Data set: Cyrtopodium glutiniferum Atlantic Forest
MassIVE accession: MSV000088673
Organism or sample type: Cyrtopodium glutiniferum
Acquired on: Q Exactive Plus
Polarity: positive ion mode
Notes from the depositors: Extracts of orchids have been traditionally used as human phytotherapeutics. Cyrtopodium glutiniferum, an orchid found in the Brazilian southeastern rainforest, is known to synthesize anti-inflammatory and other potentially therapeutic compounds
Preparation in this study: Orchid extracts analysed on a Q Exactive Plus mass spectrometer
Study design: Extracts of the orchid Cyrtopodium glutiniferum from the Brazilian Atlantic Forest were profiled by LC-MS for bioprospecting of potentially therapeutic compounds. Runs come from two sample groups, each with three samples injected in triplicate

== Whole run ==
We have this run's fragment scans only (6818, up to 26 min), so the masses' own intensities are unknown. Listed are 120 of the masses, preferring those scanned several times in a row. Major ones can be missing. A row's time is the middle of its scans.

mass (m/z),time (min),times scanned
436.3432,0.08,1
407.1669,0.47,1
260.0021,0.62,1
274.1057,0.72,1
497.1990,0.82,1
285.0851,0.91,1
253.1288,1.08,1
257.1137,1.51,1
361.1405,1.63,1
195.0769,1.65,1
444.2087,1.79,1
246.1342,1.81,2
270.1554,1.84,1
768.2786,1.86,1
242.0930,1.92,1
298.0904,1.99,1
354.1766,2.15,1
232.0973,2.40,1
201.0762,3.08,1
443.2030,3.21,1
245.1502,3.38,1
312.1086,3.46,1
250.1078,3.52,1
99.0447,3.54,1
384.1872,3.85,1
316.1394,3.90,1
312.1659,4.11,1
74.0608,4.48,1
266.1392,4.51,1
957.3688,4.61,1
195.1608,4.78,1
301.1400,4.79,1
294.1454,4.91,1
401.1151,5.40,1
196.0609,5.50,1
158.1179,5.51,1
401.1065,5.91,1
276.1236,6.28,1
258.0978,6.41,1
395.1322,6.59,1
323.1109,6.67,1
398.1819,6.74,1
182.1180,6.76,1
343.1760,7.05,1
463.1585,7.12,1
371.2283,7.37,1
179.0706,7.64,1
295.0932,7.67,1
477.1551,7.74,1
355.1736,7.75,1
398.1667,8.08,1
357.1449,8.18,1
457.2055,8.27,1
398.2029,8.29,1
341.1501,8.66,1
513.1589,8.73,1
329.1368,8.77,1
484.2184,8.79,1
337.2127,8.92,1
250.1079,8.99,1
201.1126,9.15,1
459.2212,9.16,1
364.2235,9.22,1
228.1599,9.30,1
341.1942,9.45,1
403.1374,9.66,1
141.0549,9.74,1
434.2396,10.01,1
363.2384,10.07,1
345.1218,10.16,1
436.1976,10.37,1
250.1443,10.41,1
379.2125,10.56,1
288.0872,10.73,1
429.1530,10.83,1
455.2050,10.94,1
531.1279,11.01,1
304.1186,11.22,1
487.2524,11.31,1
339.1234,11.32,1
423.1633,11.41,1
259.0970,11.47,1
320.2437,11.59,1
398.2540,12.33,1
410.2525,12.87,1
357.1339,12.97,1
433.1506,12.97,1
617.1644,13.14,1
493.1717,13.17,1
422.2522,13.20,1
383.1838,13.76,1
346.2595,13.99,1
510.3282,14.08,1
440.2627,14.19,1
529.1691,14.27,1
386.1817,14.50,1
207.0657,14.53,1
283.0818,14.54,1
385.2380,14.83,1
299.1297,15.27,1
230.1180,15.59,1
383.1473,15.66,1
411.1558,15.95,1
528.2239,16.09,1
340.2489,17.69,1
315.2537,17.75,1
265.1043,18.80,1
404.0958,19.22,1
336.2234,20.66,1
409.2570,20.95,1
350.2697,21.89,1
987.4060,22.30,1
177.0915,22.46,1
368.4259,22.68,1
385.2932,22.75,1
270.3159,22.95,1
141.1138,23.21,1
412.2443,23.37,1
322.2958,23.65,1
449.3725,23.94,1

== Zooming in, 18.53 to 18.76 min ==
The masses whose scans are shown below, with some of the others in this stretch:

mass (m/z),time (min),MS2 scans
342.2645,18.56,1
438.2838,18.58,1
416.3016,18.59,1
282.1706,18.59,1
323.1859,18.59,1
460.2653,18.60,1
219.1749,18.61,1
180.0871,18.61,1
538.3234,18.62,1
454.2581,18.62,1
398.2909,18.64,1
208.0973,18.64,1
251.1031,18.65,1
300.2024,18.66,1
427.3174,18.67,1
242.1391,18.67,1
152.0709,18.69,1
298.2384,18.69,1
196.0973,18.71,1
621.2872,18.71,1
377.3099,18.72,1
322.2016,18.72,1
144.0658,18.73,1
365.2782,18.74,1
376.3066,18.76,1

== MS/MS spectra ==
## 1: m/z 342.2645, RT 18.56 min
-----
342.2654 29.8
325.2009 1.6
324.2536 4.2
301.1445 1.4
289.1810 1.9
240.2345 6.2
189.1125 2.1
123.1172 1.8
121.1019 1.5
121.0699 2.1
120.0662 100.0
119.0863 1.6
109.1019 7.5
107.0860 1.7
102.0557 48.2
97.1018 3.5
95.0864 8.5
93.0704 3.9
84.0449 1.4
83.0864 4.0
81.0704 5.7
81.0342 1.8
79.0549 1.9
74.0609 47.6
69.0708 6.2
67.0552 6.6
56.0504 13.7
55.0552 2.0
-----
Lipid FA 15:1 amide of threonine (C19H35NO4, [M+H]+), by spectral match.
Peak assignments: 342.2654 C19H36NO4+ (precursor); 123.1172 C9H15+; 121.1019 C9H13+; 120.0662 C4H10NO3+; 109.1019 C8H13+; 102.0557 C4H8NO2+; 97.1018 C7H13+; 95.0864 C7H11+; 93.0704 C7H9+; 84.0449 C4H6NO+; 83.0864 C6H11+; 81.0704 C6H9+; 74.0609 C3H8NO+; 69.0708 C5H9+; 67.0552 C5H7+; 56.0504 C3H6N+; 55.0552 C4H7+

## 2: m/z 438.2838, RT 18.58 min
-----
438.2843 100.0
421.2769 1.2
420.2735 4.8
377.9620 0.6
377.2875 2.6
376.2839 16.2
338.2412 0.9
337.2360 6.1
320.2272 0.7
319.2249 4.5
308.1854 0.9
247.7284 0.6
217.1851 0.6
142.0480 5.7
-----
Likely formula C22H41NO6 ([M+Na]+, ion C22H41NNaO6+).
Peak assignments: 438.2843 C22H41NNaO6+ (precursor); 420.2735 C22H39NNaO5+ (loss of H2O); 376.2839 C21H39NNaO3+ (loss of CH2O3); 337.2360 C18H34NaO4+ (loss of C4H7NO2); 308.1854 C15H27NNaO4+ (loss of C7H14O2); 142.0480 C4H9NNaO3+
Structure candidates for C22H41NO6 [M+Na]+, most likely first: CC(O)C(NC(=O)CCCCCCCC1OC1CCCCCCCCO)C(=O)O (in silico): 0.07; CC(O)C(NC(=O)CCCCCCCCCCCCCCCCC(=O)O)C(=O)O (in silico): 0.06; other: 0.87

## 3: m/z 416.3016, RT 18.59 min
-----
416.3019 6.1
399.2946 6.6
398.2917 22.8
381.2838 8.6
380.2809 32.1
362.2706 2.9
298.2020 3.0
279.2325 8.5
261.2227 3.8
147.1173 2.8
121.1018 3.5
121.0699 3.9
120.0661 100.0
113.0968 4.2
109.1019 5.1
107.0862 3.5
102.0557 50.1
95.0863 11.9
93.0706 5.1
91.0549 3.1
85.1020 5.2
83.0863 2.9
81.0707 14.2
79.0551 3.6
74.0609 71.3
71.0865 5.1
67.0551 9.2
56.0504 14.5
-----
Elutes with scan 2, and the two masses fit one molecule, C22H41NO6, as [M+Na]+ there and [M+H]+ here. The ion is then C22H42NO6+.
Peak assignments: 416.3019 C22H42NO6+ (precursor); 398.2917 C22H40NO5+ (loss of H2O); 380.2809 C22H38NO4+ (loss of 2 H2O); 362.2706 C22H36NO3+ (loss of 3 H2O); 279.2325 C18H31O2+ (loss of C4H11NO4); 121.1018 C9H13+; 120.0661 C4H10NO3+; 113.0968 C7H13O+; 109.1019 C8H13+; 107.0862 C8H11+; 102.0557 C4H8NO2+; 95.0863 C7H11+; 93.0706 C7H9+; 85.1020 C6H13+; 83.0863 C6H11+; 81.0707 C6H9+; 79.0551 C6H7+; 74.0609 C3H8NO+; 71.0865 C5H11+; 67.0551 C5H7+; 56.0504 C3H6N+

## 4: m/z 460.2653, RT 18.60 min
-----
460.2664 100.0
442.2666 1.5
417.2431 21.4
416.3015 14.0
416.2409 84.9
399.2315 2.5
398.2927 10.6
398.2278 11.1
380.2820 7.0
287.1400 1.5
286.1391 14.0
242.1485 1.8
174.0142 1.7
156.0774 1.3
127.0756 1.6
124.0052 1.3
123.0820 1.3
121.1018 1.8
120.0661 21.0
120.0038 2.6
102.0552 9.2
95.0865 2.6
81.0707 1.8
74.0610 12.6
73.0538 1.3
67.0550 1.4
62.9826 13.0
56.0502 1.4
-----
Comes out with scan 2, and together they fit one molecule, C22H41NO6, as [M+Na]+ there and [M+2Na-H]+ here. Without that clue: By mass alone: 120.0661 C4H10NO3+, 102.0552 C4H8NO2+. No formula scored well. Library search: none.

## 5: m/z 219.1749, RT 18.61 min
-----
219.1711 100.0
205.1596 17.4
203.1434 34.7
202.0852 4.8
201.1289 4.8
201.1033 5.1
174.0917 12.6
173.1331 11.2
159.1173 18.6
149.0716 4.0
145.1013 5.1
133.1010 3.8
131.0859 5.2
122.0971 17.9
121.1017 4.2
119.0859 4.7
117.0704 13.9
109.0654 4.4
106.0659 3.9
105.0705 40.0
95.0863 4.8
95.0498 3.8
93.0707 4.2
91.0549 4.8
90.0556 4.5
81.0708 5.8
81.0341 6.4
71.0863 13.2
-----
Precursor loses C2H6O to 173.1331. By mass alone: 173.1331 C13H17+, 159.1173 C12H15+, 131.0859 C10H11+, 121.1017 C9H13+, 119.0859 C9H11+, 117.0704 C9H9+, 109.0654 C7H9O+, 105.0705 C8H9+, 95.0863 C7H11+, 95.0498 C6H7O+, 93.0707 C7H9+, 91.0549 C7H7+, 81.0708 C6H9+, 81.0341 C5H5O+, 71.0863 C5H11+. No formula scored well. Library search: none.

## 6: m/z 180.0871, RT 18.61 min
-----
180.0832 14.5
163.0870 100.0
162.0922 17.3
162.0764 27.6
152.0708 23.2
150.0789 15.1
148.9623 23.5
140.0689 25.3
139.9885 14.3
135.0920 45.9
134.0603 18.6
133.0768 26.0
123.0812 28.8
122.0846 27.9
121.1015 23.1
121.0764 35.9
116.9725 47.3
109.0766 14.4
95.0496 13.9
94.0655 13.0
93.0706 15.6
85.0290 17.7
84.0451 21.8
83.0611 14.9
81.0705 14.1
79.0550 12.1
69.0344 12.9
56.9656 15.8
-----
Likely formula C6H13NO5 ([M+H]+, ion C6H14NO5+). Some main peaks are unassigned, so the spectrum may be mixed.

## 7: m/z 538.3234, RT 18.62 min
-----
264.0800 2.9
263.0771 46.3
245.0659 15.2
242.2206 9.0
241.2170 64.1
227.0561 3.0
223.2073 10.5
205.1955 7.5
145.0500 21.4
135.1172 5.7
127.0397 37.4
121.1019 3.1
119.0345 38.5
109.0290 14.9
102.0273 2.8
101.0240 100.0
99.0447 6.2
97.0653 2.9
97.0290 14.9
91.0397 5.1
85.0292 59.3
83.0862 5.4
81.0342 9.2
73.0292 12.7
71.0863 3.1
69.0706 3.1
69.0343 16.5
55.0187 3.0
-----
Likely formula C25H44O11 ([M+NH4]+, ion C25H48NO11+).
Peak assignments: 263.0771 C10H15O8+; 245.0659 C10H13O7+; 241.2170 C15H29O2+; 223.2073 C15H27O+; 205.1955 C15H25+; 145.0500 C6H9O4+; 135.1172 C10H15+; 127.0397 C6H7O3+; 119.0345 C4H7O4+; 109.0290 C6H5O2+; 101.0240 C4H5O3+; 99.0447 C5H7O2+; 97.0290 C5H5O2+; 91.0397 C3H7O3+; 85.0292 C4H5O2+; 83.0862 C6H11+; 81.0342 C5H5O+; 73.0292 C3H5O2+; 69.0343 C4H5O+

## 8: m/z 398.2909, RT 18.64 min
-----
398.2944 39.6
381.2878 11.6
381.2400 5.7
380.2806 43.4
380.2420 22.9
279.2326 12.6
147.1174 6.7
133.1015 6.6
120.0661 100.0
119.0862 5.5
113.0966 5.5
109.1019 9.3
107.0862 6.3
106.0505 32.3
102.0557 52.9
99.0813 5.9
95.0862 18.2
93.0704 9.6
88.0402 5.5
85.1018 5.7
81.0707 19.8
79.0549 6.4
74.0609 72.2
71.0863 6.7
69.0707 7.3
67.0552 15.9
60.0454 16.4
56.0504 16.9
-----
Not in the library, but it fragments like FA 14:1 amide of threonine offset by +70.0419 = +C4H6O. Ion C22H40NO5+, neutral C22H39NO5. The formula is firmer than the structure.
Peak assignments: 398.2944 C22H40NO5+ (precursor); 380.2806 C22H38NO4+ (loss of H2O); 279.2326 C18H31O2+ (loss of C4H9NO3); 120.0661 C4H10NO3+; 109.1019 C8H13+; 107.0862 C8H11+; 106.0505 C3H8NO3+; 102.0557 C4H8NO2+; 95.0862 C7H11+; 93.0704 C7H9+; 88.0402 C3H6NO2+; 81.0707 C6H9+; 79.0549 C6H7+; 74.0609 C3H8NO+; 69.0707 C5H9+; 67.0552 C5H7+; 60.0454 C2H6NO+; 56.0504 C3H6N+

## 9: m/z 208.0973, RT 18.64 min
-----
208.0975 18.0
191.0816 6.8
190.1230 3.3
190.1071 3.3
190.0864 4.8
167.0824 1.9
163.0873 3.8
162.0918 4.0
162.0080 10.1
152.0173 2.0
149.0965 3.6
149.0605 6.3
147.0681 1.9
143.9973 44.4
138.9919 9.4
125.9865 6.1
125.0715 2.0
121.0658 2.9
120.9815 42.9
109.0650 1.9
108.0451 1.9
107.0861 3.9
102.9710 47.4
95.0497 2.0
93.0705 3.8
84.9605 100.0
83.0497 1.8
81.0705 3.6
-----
Ion formula probably C11H14NO3+. The call may need more than this one scan. Some main peaks are unassigned, so the spectrum may be mixed.

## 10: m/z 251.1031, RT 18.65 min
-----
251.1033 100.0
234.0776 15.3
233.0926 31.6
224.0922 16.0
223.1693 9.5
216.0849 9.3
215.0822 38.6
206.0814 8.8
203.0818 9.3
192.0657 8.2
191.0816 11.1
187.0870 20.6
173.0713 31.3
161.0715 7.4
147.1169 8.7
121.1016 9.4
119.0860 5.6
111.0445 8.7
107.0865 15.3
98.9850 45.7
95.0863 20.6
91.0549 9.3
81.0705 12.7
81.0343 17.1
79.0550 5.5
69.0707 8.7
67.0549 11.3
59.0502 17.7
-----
Ion formula probably C12H15N2O4+.
Peak assignments: 251.1033 C12H15N2O4+ (precursor); 234.0776 C12H12NO4+ (loss of NH3); 233.0926 C12H13N2O3+ (loss of H2O); 224.0922 C11H14NO4+ (loss of HCN); 215.0822 C12H11N2O2+ (loss of 2 H2O); 206.0814 C11H12NO3+ (loss of CH3NO); 203.0818 C11H11N2O2+ (loss of CH4O2); 192.0657 C10H10NO3+ (loss of C2H5NO); 191.0816 C10H11N2O2+ (loss of C2H4O2); 187.0870 C11H11N2O+ (loss of CH2O2 + H2O); 173.0713 C10H9N2O+ (loss of C2H6O3); 161.0715 C9H9N2O+ (loss of C3H6O3); 147.1169 C11H15+ (loss of CN2O4); 121.1016 C9H13+ (loss of C3H2N2O4); 119.0860 C9H11+ (loss of C3H4N2O4); 111.0445 C6H7O2+ (loss of C6H8N2O2); 107.0865 C8H11+ (loss of C4H4N2O4); 95.0863 C7H11+ (loss of C5H4N2O4); 91.0549 C7H7+ (loss of C5H8N2O4); 81.0705 C6H9+ (loss of C6H6N2O4); 81.0343 C5H5O+ (loss of C7H10N2O3); 79.0550 C6H7+ (loss of C6H8N2O4); 69.0707 C5H9+ (loss of C7H6N2O4); 67.0549 C5H7+ (loss of C7H8N2O4); 59.0502 C3H7O+ (loss of C9H8N2O3)
Structure candidates for C12H14N2O4 [M+H]+, most likely first: 2-(furan-2-yl)-5-(2S,3S,4-trihydroxybutyl)pyrazine, OCC(O)C(O)Cc1cnc(-c2ccco2)cn1: 0.10; 2-(furan-2-yl)-6-(2S,3S,4-trihydroxybutyl)pyrazine, OCC(O)C(O)Cc1cncc(-c2ccco2)n1: 0.10; other: 0.80

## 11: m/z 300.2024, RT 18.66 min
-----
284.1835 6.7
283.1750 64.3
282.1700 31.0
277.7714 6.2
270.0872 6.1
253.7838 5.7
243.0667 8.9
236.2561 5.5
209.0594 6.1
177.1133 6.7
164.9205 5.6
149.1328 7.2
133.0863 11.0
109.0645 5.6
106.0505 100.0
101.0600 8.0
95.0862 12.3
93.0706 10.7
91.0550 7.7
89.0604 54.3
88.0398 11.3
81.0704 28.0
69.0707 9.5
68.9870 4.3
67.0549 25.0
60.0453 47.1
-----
Ion formula probably C12H30NO7+. The call may need more than this one scan.
Peak assignments: 149.1328 C11H17+; 133.0863 C6H13O3+; 109.0645 C7H9O+; 101.0600 C5H9O2+; 95.0862 C7H11+; 93.0706 C7H9+; 91.0550 C7H7+; 89.0604 C4H9O2+; 81.0704 C6H9+; 69.0707 C5H9+; 67.0549 C5H7+

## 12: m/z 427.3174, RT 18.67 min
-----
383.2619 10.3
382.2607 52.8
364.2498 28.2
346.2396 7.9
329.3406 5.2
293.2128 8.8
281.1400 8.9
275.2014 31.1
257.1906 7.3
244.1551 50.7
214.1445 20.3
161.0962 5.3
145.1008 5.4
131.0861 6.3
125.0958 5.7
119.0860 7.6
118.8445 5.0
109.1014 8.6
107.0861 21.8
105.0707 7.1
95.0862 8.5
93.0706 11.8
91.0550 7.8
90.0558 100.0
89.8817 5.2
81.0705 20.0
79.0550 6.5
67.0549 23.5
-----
Likely formula C23H39NO5 ([M+NH4]+, ion C23H43N2O5+).
Peak assignments: 382.2607 C21H36NO5+ (loss of C2H7N); 364.2498 C21H34NO4+; 346.2396 C21H32NO3+; 293.2128 C18H29O3+ (loss of C5H14N2O2); 244.1551 C12H22NO4+ (loss of C11H21NO); 214.1445 C11H20NO3+; 161.0962 C11H13O+; 131.0861 C10H11+; 119.0860 C9H11+; 109.1014 C8H13+; 107.0861 C8H11+; 105.0707 C8H9+; 95.0862 C7H11+; 93.0706 C7H9+; 91.0550 C7H7+; 90.0558 C3H8NO2+; 81.0705 C6H9+; 79.0550 C6H7+; 67.0549 C5H7+

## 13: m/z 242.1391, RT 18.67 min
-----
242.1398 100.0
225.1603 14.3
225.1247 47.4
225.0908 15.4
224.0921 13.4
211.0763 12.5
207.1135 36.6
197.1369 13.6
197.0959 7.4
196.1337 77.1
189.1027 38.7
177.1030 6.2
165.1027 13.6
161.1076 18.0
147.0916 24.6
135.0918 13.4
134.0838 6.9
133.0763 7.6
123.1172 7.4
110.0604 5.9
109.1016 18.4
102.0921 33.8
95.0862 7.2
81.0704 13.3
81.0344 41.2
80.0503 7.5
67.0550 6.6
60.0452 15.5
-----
Ion formula C12H20NO4+; adduct and structure open.

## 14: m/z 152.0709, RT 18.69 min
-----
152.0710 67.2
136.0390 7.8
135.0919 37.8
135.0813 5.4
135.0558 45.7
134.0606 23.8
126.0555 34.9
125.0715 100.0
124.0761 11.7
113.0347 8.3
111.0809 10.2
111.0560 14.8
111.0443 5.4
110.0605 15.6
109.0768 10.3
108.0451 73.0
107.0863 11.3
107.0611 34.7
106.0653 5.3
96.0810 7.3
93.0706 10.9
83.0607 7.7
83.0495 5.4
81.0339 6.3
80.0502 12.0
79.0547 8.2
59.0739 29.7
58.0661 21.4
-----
Ion formula C8H10NO2+; adduct and structure open.

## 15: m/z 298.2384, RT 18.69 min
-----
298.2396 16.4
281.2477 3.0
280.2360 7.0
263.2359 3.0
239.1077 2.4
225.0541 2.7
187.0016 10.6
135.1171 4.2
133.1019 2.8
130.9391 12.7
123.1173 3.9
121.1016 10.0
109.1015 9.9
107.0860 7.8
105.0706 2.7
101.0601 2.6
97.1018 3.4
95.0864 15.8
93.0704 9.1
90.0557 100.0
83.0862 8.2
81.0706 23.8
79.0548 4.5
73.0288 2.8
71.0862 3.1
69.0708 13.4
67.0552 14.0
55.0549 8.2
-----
Likely formula C17H31NO3 ([M+H]+, ion C17H32NO3+).
Peak assignments: 298.2396 C17H32NO3+ (precursor); 135.1171 C10H15+ (loss of C7H17NO3); 121.1016 C9H13+ (loss of C8H19NO3); 109.1015 C8H13+ (loss of C9H19NO3); 107.0860 C8H11+ (loss of C9H21NO3); 95.0864 C7H11+; 93.0704 C7H9+; 90.0557 C3H8NO2+; 83.0862 C6H11+; 81.0706 C6H9+; 79.0548 C6H7+; 69.0708 C5H9+; 67.0552 C5H7+; 55.0549 C4H7+

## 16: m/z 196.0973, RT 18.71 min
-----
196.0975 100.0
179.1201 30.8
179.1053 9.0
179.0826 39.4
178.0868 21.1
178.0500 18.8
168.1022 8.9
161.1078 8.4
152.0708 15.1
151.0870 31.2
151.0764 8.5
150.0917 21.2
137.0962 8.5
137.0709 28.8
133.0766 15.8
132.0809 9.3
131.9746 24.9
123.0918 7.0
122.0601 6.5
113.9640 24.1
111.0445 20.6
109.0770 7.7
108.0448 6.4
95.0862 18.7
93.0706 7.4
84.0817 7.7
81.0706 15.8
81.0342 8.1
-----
Ion formula probably C10H14NO3+. The call may need more than this one scan.

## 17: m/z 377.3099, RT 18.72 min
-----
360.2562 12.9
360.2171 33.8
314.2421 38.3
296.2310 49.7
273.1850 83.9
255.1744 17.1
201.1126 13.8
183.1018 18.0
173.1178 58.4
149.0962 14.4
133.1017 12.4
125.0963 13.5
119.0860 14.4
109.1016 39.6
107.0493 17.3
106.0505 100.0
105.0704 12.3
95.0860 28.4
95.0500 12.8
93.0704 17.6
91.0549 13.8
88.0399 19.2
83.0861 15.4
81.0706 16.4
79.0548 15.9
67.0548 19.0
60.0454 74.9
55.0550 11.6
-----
Ion formula probably C20H42NO5+. The selected precursor is its M+1 isotope peak.

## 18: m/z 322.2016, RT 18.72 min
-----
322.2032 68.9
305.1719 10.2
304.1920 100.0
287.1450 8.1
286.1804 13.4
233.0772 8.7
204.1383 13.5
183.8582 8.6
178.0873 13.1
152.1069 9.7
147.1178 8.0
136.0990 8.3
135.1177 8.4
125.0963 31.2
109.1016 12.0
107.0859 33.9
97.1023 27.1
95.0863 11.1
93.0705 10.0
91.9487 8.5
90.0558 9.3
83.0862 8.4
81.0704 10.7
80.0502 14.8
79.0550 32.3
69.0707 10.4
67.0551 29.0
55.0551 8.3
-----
Ion formula C18H28NO4+; adduct and structure open.
Peak assignments: 322.2032 C18H28NO4+ (precursor); 304.1920 C18H26NO3+ (loss of H2O); 178.0873 C10H12NO2+ (loss of C8H16O2); 152.1069 C9H14NO+ (loss of C9H14O3); 147.1178 C11H15+ (loss of C7H13NO4); 135.1177 C10H15+ (loss of C8H13NO4); 125.0963 C8H13O+ (loss of C10H15NO3); 109.1016 C8H13+; 107.0859 C8H11+; 97.1023 C7H13+; 95.0863 C7H11+; 93.0705 C7H9+; 90.0558 C3H8NO2+; 83.0862 C6H11+; 81.0704 C6H9+; 80.0502 C5H6N+; 79.0550 C6H7+; 69.0707 C5H9+; 67.0551 C5H7+; 55.0551 C4H7+

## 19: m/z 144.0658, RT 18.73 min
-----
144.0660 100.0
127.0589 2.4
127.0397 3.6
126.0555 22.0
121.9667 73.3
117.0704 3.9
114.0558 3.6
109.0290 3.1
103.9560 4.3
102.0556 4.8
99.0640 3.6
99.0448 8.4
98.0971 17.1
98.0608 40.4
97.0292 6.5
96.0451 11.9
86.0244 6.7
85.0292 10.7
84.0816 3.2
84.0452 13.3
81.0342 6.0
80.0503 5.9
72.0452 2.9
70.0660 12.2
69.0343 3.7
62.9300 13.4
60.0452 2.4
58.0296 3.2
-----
Ion formula C6H10NO3+; adduct and structure open. May be an in-source fragment.
Peak assignments: 144.0660 C6H10NO3+ (precursor); 127.0397 C6H7O3+ (loss of NH3); 126.0555 C6H8NO2+ (loss of H2O); 114.0558 C5H8NO2+ (loss of CH2O); 109.0290 C6H5O2+ (loss of H2O + NH3); 102.0556 C4H8NO2+ (loss of C2H2O); 99.0448 C5H7O2+ (loss of CH3NO); 98.0608 C5H8NO+ (loss of CH2O2); 97.0292 C5H5O2+ (loss of CH5NO); 96.0451 C5H6NO+ (loss of CH4O2); 86.0244 C3H4NO2+ (loss of C3H6O); 85.0292 C4H5O2+ (loss of C2H5NO); 84.0452 C4H6NO+ (loss of C2H4O2); 81.0342 C5H5O+ (loss of CH5NO2); 80.0503 C5H6N+ (loss of CH2O2 + H2O); 70.0660 C4H8N+ (loss of C2H2O3); 69.0343 C4H5O+ (loss of C2H5NO2); 58.0296 C2H4NO+ (loss of C4H6O2)

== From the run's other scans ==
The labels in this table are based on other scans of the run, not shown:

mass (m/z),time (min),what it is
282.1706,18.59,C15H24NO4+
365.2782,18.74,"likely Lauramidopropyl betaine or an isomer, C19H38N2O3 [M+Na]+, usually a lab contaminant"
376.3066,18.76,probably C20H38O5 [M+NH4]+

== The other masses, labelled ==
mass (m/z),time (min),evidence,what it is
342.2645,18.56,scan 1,"putatively FA 15:1 amide of threonine, C19H35NO4 [M+H]+"
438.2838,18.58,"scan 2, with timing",probably [M+Na]+ of the molecule that gives 416.3016 (C22H41NO6)
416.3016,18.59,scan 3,probably C22H41NO6 [M+H]+
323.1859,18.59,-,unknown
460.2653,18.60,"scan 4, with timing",probably [M+2Na-H]+ of the molecule that gives 416.3016 (C22H41NO6)
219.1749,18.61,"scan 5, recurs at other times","unknown (perhaps background, or a peak's tail)"
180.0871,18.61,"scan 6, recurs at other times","probably C6H13NO5 [M+H]+ (the spectrum may be mixed) (perhaps background, or a peak's tail)"
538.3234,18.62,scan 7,probably C25H44O11 [M+NH4]+
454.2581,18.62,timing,probably [M+K]+ of the molecule that gives 416.3016 (C22H41NO6)
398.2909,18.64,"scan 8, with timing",probably [M+H-H2O]+ of the molecule that gives 416.3016 (C22H41NO6)
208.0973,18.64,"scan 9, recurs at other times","tentatively C11H14NO3+ (the spectrum may be mixed) (perhaps background, or a peak's tail)"
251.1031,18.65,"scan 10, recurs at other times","tentatively C12H15N2O4+ (perhaps background, or a peak's tail)"
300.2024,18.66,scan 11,tentatively C12H30NO7+
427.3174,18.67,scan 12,probably C23H39NO5 [M+NH4]+
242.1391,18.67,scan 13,probably C12H20NO4+
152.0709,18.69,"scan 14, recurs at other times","probably C8H10NO2+ (perhaps background, or a peak's tail)"
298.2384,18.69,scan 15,probably C17H31NO3 [M+H]+
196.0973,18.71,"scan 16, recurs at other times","tentatively C10H14NO3+ (perhaps background, or a peak's tail)"
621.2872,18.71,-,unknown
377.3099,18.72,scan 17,perhaps an isotope peak of C20H42NO5+
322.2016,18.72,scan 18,C18H28NO4+
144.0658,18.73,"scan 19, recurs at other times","C6H10NO3+ (perhaps background, or a peak's tail)"

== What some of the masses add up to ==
- At 18.59 min, 5 masses probably come from one molecule, C22H41NO6: 416.3016 [M+H]+, 438.2838 [M+Na]+, 454.2581 [M+K]+, 398.2909 [M+H-H2O]+ and 460.2653 [M+2Na-H]+.